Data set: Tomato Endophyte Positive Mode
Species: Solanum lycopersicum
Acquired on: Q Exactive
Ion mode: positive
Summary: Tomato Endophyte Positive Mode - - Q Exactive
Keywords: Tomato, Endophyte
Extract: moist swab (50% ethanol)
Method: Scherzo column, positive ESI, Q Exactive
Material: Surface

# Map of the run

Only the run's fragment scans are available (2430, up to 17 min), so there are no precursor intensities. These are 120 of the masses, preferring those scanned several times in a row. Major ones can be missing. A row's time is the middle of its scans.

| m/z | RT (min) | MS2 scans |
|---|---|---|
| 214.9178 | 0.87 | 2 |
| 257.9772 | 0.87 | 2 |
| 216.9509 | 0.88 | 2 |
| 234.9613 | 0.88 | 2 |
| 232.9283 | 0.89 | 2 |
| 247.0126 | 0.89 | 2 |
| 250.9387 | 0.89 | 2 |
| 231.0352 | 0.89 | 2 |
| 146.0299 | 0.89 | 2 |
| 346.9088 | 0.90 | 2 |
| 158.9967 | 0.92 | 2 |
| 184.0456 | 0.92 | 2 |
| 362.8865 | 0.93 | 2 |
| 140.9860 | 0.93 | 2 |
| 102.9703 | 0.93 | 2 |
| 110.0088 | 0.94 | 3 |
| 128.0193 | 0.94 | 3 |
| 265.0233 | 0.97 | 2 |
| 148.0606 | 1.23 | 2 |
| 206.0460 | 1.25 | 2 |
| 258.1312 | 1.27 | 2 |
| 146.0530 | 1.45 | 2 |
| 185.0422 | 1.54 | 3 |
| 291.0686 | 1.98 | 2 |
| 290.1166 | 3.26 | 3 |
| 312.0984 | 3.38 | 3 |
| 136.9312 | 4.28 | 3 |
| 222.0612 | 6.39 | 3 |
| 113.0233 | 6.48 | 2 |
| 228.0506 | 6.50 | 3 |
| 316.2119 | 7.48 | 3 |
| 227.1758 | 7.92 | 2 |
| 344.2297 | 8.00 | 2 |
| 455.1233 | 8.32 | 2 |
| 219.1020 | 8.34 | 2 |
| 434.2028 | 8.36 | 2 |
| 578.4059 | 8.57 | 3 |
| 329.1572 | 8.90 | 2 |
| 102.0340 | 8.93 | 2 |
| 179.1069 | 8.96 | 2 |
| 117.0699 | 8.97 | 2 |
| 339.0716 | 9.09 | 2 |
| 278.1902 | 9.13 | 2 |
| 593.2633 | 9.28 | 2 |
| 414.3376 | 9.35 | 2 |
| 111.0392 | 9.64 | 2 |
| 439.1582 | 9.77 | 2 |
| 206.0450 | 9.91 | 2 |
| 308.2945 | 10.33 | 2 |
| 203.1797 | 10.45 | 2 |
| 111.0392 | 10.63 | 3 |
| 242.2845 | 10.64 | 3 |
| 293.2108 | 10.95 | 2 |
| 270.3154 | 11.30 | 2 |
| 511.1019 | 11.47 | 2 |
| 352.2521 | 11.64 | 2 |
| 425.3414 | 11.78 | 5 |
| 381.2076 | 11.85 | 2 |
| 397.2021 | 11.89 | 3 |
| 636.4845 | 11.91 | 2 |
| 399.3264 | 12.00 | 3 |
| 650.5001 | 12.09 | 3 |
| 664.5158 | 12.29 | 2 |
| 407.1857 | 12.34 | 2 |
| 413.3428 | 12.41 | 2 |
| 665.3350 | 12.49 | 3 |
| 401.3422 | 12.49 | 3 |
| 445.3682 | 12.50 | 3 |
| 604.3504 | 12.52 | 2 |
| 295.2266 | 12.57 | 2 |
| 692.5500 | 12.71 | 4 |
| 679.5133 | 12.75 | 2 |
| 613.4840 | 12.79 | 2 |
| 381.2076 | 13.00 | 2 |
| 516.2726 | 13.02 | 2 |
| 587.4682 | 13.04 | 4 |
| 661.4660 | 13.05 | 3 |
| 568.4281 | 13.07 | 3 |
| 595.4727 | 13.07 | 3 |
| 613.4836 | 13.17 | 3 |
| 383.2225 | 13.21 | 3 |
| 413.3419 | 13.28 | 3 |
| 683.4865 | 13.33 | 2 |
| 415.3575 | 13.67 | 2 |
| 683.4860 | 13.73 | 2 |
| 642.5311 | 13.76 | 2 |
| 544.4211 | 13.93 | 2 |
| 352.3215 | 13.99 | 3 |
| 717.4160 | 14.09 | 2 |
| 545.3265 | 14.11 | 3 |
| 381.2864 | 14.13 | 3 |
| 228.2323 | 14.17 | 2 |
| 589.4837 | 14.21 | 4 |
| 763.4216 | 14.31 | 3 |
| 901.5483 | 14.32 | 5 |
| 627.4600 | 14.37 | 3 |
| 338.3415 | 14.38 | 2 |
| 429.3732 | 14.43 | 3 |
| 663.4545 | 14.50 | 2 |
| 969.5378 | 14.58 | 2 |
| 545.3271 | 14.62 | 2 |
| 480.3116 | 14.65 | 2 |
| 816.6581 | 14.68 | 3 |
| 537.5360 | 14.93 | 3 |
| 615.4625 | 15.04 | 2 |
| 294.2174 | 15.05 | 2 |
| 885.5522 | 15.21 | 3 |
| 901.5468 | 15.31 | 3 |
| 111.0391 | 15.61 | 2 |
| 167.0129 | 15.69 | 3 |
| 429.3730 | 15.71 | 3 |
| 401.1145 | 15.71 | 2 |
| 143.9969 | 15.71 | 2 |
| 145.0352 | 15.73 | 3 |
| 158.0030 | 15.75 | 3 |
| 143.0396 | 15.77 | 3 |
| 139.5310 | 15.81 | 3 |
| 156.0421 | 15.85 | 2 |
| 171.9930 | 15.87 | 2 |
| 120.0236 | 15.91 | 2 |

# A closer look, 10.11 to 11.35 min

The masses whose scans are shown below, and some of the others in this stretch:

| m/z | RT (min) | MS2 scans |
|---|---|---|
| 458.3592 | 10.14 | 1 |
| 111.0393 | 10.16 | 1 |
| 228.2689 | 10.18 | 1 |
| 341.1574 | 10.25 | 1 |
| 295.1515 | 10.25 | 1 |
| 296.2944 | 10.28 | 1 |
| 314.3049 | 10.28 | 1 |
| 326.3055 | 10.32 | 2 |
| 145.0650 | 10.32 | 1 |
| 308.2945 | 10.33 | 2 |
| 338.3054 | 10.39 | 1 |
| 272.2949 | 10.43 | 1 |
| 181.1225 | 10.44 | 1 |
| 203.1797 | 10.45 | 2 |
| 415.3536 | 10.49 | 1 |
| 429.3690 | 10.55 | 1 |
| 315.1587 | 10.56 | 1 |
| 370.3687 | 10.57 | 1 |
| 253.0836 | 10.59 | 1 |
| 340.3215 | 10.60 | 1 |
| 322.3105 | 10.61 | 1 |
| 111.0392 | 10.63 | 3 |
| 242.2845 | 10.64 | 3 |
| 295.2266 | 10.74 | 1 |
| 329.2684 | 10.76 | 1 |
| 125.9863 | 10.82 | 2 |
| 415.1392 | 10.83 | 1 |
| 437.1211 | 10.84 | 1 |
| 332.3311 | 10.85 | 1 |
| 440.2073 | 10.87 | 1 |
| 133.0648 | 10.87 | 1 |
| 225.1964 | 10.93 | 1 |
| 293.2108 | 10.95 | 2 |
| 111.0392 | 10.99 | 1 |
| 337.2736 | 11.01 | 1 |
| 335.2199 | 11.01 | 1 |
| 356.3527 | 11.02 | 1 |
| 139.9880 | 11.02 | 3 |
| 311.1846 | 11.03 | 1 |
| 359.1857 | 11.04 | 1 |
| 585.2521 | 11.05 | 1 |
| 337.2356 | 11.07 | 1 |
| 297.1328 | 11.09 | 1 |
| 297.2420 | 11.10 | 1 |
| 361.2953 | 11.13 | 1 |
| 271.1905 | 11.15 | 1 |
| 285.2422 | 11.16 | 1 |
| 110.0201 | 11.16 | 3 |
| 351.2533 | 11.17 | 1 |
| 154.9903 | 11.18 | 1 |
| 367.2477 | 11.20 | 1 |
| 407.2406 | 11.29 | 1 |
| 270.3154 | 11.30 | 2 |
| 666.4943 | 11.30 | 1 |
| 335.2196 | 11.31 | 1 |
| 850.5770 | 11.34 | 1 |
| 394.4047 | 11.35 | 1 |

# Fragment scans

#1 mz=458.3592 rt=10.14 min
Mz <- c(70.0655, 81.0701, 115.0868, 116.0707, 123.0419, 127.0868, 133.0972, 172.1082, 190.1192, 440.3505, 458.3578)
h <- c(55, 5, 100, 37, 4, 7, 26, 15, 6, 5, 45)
Ion C24H48N3O5+, likely [M+H]+ of C24H47N3O5; structure open. Estimated probability 0.97.
Structure candidates for C24H47N3O5 [M+H]+, most likely first:
CCCCCCCCCCCCCCC(O)CC(=O)NCC(=O)NC(CCCN)C(=O)O (in silico), p=0.21
something else, p=0.79
Peaks:
70.0655 C4H8N+
81.0701 C6H9+
115.0868 C5H11N2O+
116.0707 C5H10NO2+
127.0868 C6H11N2O+
133.0972 C5H13N2O2+
172.1082 C7H14N3O2+
190.1192 C7H16N3O3+
440.3505 C24H46N3O4+ (H2O lost)
458.3578 C24H48N3O5+ (precursor)

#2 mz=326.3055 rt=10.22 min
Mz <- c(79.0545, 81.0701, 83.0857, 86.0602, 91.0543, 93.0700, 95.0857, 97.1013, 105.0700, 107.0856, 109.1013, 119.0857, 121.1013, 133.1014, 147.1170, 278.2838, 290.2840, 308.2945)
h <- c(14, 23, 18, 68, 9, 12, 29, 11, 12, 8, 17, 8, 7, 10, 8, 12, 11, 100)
Ion formula C20H40NO2+; adduct and structure open. Estimated probability 1.00.
Peaks:
79.0545 C6H7+
81.0701 C6H9+
83.0857 C6H11+
86.0602 C4H8NO+
91.0543 C7H7+
93.0700 C7H9+
95.0857 C7H11+
97.1013 C7H13+
105.0700 C8H9+
107.0856 C8H11+
109.1013 C8H13+
119.0857 C9H11+
121.1013 C9H13+
133.1014 C10H13+
147.1170 C11H15+
278.2838 C19H36N+ (CH4O2 lost)
290.2840 C20H36N+ (2 H2O lost)
308.2945 C20H38NO+ (H2O lost)

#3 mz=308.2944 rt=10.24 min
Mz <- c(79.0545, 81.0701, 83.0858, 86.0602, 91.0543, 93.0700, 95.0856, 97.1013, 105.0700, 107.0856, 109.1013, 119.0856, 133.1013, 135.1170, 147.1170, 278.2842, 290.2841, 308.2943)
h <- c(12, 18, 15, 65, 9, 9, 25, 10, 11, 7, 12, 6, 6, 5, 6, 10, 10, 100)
Ion formula C20H38NO+; adduct and structure open. Estimated probability 0.96.
Peaks:
79.0545 C6H7+
81.0701 C6H9+
83.0858 C6H11+
86.0602 C4H8NO+
91.0543 C7H7+
93.0700 C7H9+
95.0856 C7H11+
97.1013 C7H13+
105.0700 C8H9+
107.0856 C8H11+
109.1013 C8H13+
119.0856 C9H11+
133.1013 C10H13+
135.1170 C10H15+
147.1170 C11H15+
278.2842 C19H36N+ (CH2O lost)
290.2841 C20H36N+ (H2O lost)
308.2943 C20H38NO+ (precursor)

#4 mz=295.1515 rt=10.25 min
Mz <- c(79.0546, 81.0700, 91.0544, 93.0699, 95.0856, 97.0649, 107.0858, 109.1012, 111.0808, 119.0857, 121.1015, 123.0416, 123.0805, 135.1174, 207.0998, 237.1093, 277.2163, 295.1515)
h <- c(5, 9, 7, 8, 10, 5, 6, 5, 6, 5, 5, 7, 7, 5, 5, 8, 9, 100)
Ion formula C14H24NaO5+; adduct and structure open. Another ion of the same compound would help confirm this. Estimated probability 0.95.
Peaks:
79.0546 C6H7+
81.0700 C6H9+
91.0544 C7H7+
93.0699 C7H9+
95.0856 C7H11+
97.0649 C6H9O+
107.0858 C8H11+
109.1012 C8H13+
111.0808 C7H11O+
119.0857 C9H11+
121.1015 C9H13+
123.0416 C5H8NaO2+
123.0805 C8H11O+
135.1174 C10H15+
207.0998 C10H16NaO3+ (C4H8O2 lost)
237.1093 C11H18NaO4+ (C3H6O lost)
295.1515 C14H24NaO5+ (precursor)

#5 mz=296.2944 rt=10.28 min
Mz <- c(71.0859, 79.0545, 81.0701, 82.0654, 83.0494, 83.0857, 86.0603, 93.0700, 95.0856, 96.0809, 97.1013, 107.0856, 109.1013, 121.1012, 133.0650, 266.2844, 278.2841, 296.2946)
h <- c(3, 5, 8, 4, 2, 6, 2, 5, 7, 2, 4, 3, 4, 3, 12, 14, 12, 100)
Ion formula C19H38NO+; adduct and structure open. Estimated probability 1.00.
Peaks:
71.0859 C5H11+
79.0545 C6H7+
81.0701 C6H9+
82.0654 C5H8N+
83.0494 C5H7O+
83.0857 C6H11+
86.0603 C4H8NO+
93.0700 C7H9+
95.0856 C7H11+
96.0809 C6H10N+
97.1013 C7H13+
107.0856 C8H11+
109.1013 C8H13+
121.1012 C9H13+
266.2844 C18H36N+ (CH2O lost)
278.2841 C19H36N+ (H2O lost)
296.2946 C19H38NO+ (precursor)

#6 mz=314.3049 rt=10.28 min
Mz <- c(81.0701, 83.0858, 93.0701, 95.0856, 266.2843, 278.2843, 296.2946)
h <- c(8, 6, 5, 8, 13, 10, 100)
Ion C19H40NO2+, likely [M+H]+ of C19H39NO2; structure open. Estimated probability 0.97.
Peaks:
81.0701 C6H9+
83.0858 C6H11+
93.0701 C7H9+
95.0856 C7H11+
266.2843 C18H36N+ (CH4O2 lost)
278.2843 C19H36N+ (2 H2O lost)
296.2946 C19H38NO+ (H2O lost)

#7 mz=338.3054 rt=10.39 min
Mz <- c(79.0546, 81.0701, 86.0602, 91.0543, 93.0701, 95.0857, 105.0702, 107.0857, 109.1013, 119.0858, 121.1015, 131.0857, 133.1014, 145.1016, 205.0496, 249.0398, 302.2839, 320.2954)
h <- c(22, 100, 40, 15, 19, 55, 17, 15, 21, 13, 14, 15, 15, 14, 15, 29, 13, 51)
Ion C21H40NO2+, likely [M+H]+ of C21H39NO2; structure open. Estimated probability 0.86.
Peaks:
79.0546 C6H7+
81.0701 C6H9+
86.0602 C4H8NO+
91.0543 C7H7+
93.0701 C7H9+
95.0857 C7H11+
105.0702 C8H9+
107.0857 C8H11+
109.1013 C8H13+
119.0858 C9H11+
121.1015 C9H13+
131.0857 C10H11+
133.1014 C10H13+
145.1016 C11H13+
302.2839 C21H36N+ (2 H2O lost)
320.2954 C21H38NO+ (H2O lost)

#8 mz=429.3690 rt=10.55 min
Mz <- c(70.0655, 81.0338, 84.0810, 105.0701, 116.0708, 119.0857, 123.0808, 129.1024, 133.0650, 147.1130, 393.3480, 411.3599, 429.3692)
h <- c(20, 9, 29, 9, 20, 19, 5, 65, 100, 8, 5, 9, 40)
Ion C24H49N2O4+, likely [M+H]+ of C24H48N2O4; structure open. Estimated probability 0.77.
Structure candidates for C24H48N2O4 [M+H]+, most likely first:
CCCCCCCCCCCCCCCC(O)CC(=O)NC(CCCCN)C(=O)O (in silico), p=0.12
CCCCCCCCCCCCCCCCC(O)CC(=O)NC(CCCN)C(=O)O (in silico), p=0.04
6-amino-2-(12-hydroxyoctadecanoylamino)hexanoic acid, CCCCCCC(O)CCCCCCCCCCC(=O)NC(CCCCN)C(=O)O, p=0.03
something else, p=0.81
Peaks:
70.0655 C4H8N+
81.0338 C5H5O+
84.0810 C5H10N+
105.0701 C8H9+
116.0708 C5H10NO2+
119.0857 C9H11+
123.0808 C8H11O+
129.1024 C6H13N2O+
133.0650 C9H9O+
147.1130 C6H15N2O2+
393.3480 C24H45N2O2+ (2 H2O lost)
411.3599 C24H47N2O3+ (H2O lost)
429.3692 C24H49N2O4+ (precursor)

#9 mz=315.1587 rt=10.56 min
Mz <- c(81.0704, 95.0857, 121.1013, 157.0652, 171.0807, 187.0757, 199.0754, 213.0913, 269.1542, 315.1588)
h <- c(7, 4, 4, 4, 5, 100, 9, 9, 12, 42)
Ion formula C19H23O4+; adduct and structure open. Estimated probability 1.00.
Peaks:
81.0704 C6H9+
95.0857 C7H11+
121.1013 C9H13+
157.0652 C11H9O+
171.0807 C12H11O+
187.0757 C12H11O2+
199.0754 C13H11O2+
213.0913 C14H13O2+
269.1542 C18H21O2+ (CH2O2 lost)
315.1588 C19H23O4+ (precursor)

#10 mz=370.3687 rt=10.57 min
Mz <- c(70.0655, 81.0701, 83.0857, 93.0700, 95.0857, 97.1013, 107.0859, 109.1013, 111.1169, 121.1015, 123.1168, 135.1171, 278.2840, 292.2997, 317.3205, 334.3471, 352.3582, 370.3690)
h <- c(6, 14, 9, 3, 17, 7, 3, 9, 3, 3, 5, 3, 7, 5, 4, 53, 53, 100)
Ion C23H48NO2+, likely [M+H]+ of C23H47NO2; structure open. Estimated probability 0.80.
Peaks:
70.0655 C4H8N+
81.0701 C6H9+
83.0857 C6H11+
93.0700 C7H9+
95.0857 C7H11+
97.1013 C7H13+
107.0859 C8H11+
109.1013 C8H13+
111.1169 C8H15+
121.1015 C9H13+
123.1168 C9H15+
135.1171 C10H15+
292.2997 C20H38N+
317.3205 C23H41+ (2 H2O + NH3 lost)
334.3471 C23H44N+ (2 H2O lost)
352.3582 C23H46NO+ (H2O lost)
370.3690 C23H48NO2+ (precursor)

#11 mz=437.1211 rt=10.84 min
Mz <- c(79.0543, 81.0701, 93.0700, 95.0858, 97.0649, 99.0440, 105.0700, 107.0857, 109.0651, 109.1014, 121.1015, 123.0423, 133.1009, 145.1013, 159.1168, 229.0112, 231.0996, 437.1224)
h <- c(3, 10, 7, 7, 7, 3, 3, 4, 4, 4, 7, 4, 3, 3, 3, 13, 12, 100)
Best ion formula, uncertain: C22H22NaO8+. Estimated probability 0.80.
Peaks:
79.0543 C6H7+
81.0701 C6H9+
93.0700 C7H9+
95.0858 C7H11+
97.0649 C6H9O+
99.0440 C5H7O2+
105.0700 C8H9+
107.0857 C8H11+
109.0651 C7H9O+
109.1014 C8H13+
121.1015 C9H13+
123.0423 C5H8NaO2+
133.1009 C10H13+
145.1013 C11H13+
159.1168 C12H15+
229.0112 C10H6NaO5+
231.0996 C12H16NaO3+
437.1224 C22H22NaO8+ (precursor)

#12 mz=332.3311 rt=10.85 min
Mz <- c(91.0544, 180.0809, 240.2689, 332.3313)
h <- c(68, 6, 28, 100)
[M]+ of C23H42N; probably Benzyl-dimethyl-tetradecylammonium, CCCCCCCCCCCCCC[N+](C)(C)Cc1ccccc1 or a near isomer. Estimated probability 0.71.
Peaks:
91.0544 C7H7+
240.2689 C16H34N+ (C7H8 lost)
332.3313 C23H42N+ (precursor)

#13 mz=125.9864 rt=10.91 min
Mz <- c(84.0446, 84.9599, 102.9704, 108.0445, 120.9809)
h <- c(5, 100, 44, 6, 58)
Likely calcium adduct ion: CaC3H4NO2+. Estimated probability 0.65.

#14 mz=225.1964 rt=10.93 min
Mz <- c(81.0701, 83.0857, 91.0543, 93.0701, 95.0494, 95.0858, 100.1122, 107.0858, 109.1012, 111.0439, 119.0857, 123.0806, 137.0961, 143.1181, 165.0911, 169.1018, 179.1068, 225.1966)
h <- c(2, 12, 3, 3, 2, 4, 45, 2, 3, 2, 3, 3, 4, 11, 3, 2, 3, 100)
[M+H]+ of C13H24N2O; best candidate, uncertain: Dicyclohexylurea, O=C(NC1CCCCC1)NC1CCCCC1. Estimated probability 0.69.
Structure candidates for C13H24N2O [M+H]+, most likely first:
Dicyclohexylurea, O=C(NC1CCCCC1)NC1CCCCC1, p=0.69
something else, p=0.31
Peaks:
81.0701 C6H9+
83.0857 C6H11+
91.0543 C7H7+
93.0701 C7H9+
95.0494 C6H7O+
95.0858 C7H11+
100.1122 C6H14N+
107.0858 C8H11+
109.1012 C8H13+
119.0857 C9H11+
123.0806 C8H11O+
137.0961 C9H13O+ (C4H12N2 lost)
143.1181 C7H15N2O+ (C6H10 lost)
225.1966 C13H25N2O+ (precursor)

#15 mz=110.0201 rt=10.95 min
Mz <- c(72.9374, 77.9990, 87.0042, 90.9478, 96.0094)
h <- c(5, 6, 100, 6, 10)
Reads as inorganic or metal-containing ion. Estimated probability 0.92.

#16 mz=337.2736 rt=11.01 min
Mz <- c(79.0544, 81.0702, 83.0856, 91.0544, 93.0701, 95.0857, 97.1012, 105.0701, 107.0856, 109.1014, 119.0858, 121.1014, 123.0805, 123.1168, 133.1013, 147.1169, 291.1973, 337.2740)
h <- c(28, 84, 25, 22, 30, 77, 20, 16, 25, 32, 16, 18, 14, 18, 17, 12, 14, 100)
Tentatively the lipid MG 18:2 (C21H38O4, [M+H-H2O]+). Estimated probability 0.57.
Peaks:
79.0544 C6H7+
81.0702 C6H9+
83.0856 C6H11+
91.0544 C7H7+
93.0701 C7H9+
95.0857 C7H11+
97.1012 C7H13+
105.0701 C8H9+
107.0856 C8H11+
109.1014 C8H13+
119.0858 C9H11+
121.1014 C9H13+
123.0805 C8H11O+
123.1168 C9H15+
133.1013 C10H13+
147.1169 C11H15+
337.2740 C21H37O3+ (precursor)

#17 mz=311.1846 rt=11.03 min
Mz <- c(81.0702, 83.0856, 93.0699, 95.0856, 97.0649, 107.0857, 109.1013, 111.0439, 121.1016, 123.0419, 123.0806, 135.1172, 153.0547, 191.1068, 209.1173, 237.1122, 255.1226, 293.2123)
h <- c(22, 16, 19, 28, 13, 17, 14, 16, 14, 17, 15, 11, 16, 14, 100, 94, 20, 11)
Ion C17H27O5+, likely [M+H]+ of C17H26O5; structure open. Estimated probability 0.90.
Peaks:
81.0702 C6H9+
83.0856 C6H11+
93.0699 C7H9+
95.0856 C7H11+
97.0649 C6H9O+
107.0857 C8H11+
109.1013 C8H13+
111.0439 C6H7O2+
121.1016 C9H13+
123.0806 C8H11O+
135.1172 C10H15+
153.0547 C8H9O3+
191.1068 C12H15O2+
209.1173 C12H17O3+
237.1122 C13H17O4+ (C4H10O lost)
255.1226 C13H19O5+ (C4H8 lost)

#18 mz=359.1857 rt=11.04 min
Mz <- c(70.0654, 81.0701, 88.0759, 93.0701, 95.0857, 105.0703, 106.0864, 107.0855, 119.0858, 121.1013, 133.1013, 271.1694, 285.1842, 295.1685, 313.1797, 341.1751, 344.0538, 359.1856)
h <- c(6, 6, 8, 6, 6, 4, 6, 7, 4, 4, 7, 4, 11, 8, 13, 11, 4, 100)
Precursor loses H2O to 341.1751, CH2O2 to 313.1797, C2H2O3 to 285.1842. Low-mass fragments fit 133.1013 C10H13+, 121.1013 C9H13+, 119.0858 C9H11+, 107.0855 C8H11+, 106.0864 C4H12NO2+, 105.0703 C8H9+, 95.0857 C7H11+, 93.0701 C7H9+, 88.0759 C4H10NO+, 81.0701 C6H9+, 70.0654 C4H8N+. No formula scored well. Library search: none.

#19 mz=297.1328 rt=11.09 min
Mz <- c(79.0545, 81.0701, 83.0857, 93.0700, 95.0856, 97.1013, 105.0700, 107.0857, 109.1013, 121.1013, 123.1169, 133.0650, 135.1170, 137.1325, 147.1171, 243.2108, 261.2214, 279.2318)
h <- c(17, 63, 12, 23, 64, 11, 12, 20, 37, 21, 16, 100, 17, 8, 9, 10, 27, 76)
Ion C15H21O6+, likely [M+H]+ of C15H20O6; structure open. Estimated probability 0.71.
Peaks:
79.0545 C6H7+
81.0701 C6H9+
83.0857 C6H11+
93.0700 C7H9+
95.0856 C7H11+
97.1013 C7H13+
105.0700 C8H9+
107.0857 C8H11+
109.1013 C8H13+
121.1013 C9H13+
123.1169 C9H15+
133.0650 C9H9O+
135.1170 C10H15+
137.1325 C10H17+
147.1171 C11H15+

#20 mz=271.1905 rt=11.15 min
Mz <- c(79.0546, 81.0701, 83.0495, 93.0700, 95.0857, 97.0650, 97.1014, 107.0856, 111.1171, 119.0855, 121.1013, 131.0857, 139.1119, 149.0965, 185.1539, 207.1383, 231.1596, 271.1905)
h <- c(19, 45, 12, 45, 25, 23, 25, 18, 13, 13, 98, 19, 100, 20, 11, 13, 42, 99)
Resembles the [M+H]+ spectrum of 10-Methoxy-10-oxodecanoic acid (COC(=O)CCCCCCCCC(=O)O, m/z 217.1434); the precursor differs by +C4H6. That gives C15H26O4 ([M+H]+). The formula is firmer than the structure.
Peaks:
79.0546 C6H7+
81.0701 C6H9+
83.0495 C5H7O+
93.0700 C7H9+
95.0857 C7H11+
97.0650 C6H9O+
97.1014 C7H13+
107.0856 C8H11+
111.1171 C8H15+
119.0855 C9H11+
121.1013 C9H13+
131.0857 C10H11+
139.1119 C9H15O+
149.0965 C10H13O+
271.1905 C15H27O4+ (precursor)

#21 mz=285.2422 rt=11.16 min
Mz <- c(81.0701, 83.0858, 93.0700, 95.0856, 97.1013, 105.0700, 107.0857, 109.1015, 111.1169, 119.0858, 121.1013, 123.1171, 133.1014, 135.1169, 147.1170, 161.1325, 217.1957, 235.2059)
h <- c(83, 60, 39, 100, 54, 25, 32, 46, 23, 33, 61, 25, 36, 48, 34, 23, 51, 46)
Ion formula C17H33O3+; adduct and structure open. Estimated probability 1.00.
Peaks:
81.0701 C6H9+
83.0858 C6H11+
93.0700 C7H9+
95.0856 C7H11+
97.1013 C7H13+
105.0700 C8H9+
107.0857 C8H11+
109.1015 C8H13+
111.1169 C8H15+
119.0858 C9H11+
121.1013 C9H13+
123.1171 C9H15+
133.1014 C10H13+
135.1169 C10H15+
147.1170 C11H15+
217.1957 C16H25+
235.2059 C16H27O+

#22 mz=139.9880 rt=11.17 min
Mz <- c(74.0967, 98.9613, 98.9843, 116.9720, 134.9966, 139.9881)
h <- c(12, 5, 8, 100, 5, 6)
Reads as inorganic or metal-containing ion. Estimated probability 0.80.

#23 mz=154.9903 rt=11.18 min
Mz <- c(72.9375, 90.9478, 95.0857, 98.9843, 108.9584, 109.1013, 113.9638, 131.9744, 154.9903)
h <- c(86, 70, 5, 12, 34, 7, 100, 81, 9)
Reads as inorganic or metal-containing ion. Estimated probability 0.80.

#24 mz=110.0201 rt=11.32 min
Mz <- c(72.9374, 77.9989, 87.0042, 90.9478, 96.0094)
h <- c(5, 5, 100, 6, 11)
Reads as inorganic or metal-containing ion. Estimated probability 0.92.

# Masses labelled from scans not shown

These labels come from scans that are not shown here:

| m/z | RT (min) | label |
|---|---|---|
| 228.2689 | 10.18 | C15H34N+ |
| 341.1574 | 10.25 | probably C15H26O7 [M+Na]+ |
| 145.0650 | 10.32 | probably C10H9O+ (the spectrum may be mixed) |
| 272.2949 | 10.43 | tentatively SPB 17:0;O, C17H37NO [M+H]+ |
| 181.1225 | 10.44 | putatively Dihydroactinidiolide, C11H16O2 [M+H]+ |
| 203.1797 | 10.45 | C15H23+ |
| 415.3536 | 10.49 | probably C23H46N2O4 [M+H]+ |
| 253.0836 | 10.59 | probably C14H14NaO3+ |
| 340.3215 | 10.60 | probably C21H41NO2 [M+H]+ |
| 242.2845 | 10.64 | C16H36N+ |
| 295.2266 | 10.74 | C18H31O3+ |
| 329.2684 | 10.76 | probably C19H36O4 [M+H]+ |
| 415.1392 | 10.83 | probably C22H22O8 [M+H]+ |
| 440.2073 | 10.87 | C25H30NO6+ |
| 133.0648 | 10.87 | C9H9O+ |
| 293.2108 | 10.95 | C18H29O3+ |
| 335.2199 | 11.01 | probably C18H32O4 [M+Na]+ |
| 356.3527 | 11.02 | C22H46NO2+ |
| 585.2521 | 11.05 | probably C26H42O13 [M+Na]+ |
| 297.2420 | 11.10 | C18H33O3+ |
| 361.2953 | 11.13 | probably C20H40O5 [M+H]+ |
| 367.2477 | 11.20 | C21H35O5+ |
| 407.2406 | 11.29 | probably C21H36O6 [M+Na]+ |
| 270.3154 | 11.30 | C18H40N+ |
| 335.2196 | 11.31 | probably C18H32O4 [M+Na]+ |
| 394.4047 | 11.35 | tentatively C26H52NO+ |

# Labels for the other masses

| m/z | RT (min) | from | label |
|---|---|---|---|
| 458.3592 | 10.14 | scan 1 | probably C24H47N3O5 [M+H]+ |
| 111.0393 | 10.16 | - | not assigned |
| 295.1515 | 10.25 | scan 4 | probably C14H24NaO5+ |
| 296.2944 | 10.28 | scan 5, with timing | probably [M+H-H2O]+ of the molecule that gives 314.3049 (C19H39NO2) |
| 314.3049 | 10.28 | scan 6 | probably C19H39NO2 [M+H]+ |
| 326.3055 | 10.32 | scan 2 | C20H40NO2+ |
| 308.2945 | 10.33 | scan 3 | C20H38NO+ |
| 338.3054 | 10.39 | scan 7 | probably C21H39NO2 [M+H]+ |
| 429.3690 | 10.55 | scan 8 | probably C24H48N2O4 [M+H]+ |
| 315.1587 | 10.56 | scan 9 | C19H23O4+ |
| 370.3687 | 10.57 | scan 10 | probably C23H47NO2 [M+H]+ |
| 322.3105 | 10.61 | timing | probably [M+H-H2O]+ of the molecule that gives 340.3215 (C21H41NO2) |
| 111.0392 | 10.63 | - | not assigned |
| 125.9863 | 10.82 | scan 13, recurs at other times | probably a calcium adduct ion (perhaps background, or a peak's tail) |
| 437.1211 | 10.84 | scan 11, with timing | probably [M+Na]+ of the molecule that gives 415.1392 (C22H22O8) |
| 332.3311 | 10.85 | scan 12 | likely Benzyl-dimethyl-tetradecylammonium or an isomer, C23H42N [M]+, usually a lab contaminant |
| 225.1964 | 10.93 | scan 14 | tentatively Dicyclohexylurea, C13H24N2O [M+H]+, usually a lab contaminant |
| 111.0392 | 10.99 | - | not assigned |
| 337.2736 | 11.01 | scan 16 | tentatively MG 18:2, C21H38O4 [M+H-H2O]+ |
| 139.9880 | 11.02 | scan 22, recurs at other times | probably an inorganic or metal-containing ion (perhaps background, or a peak's tail) |
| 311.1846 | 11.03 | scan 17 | probably C17H26O5 [M+H]+ |
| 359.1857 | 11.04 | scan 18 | not assigned |
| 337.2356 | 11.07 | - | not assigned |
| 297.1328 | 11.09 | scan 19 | probably C15H20O6 [M+H]+ |
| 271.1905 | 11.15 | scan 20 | probably C15H26O4 [M+H]+ |
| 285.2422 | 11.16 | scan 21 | C17H33O3+ |
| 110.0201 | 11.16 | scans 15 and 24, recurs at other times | probably an inorganic or metal-containing ion (perhaps background, or a peak's tail) |
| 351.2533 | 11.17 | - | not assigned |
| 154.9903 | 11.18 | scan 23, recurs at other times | probably an inorganic or metal-containing ion (perhaps background, or a peak's tail) |
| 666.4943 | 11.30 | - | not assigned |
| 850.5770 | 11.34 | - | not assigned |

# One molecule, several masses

- At 10.28 min, 2 masses probably come from one molecule, C19H39NO2: 314.3049 [M+H]+ and 296.2944 [M+H-H2O]+.
- At 10.60 min, 2 masses probably come from one molecule, C21H41NO2: 340.3215 [M+H]+ and 322.3105 [M+H-H2O]+.
- At 10.83 min, 2 masses probably come from one molecule, C22H22O8: 415.1392 [M+H]+ and 437.1211 [M+Na]+.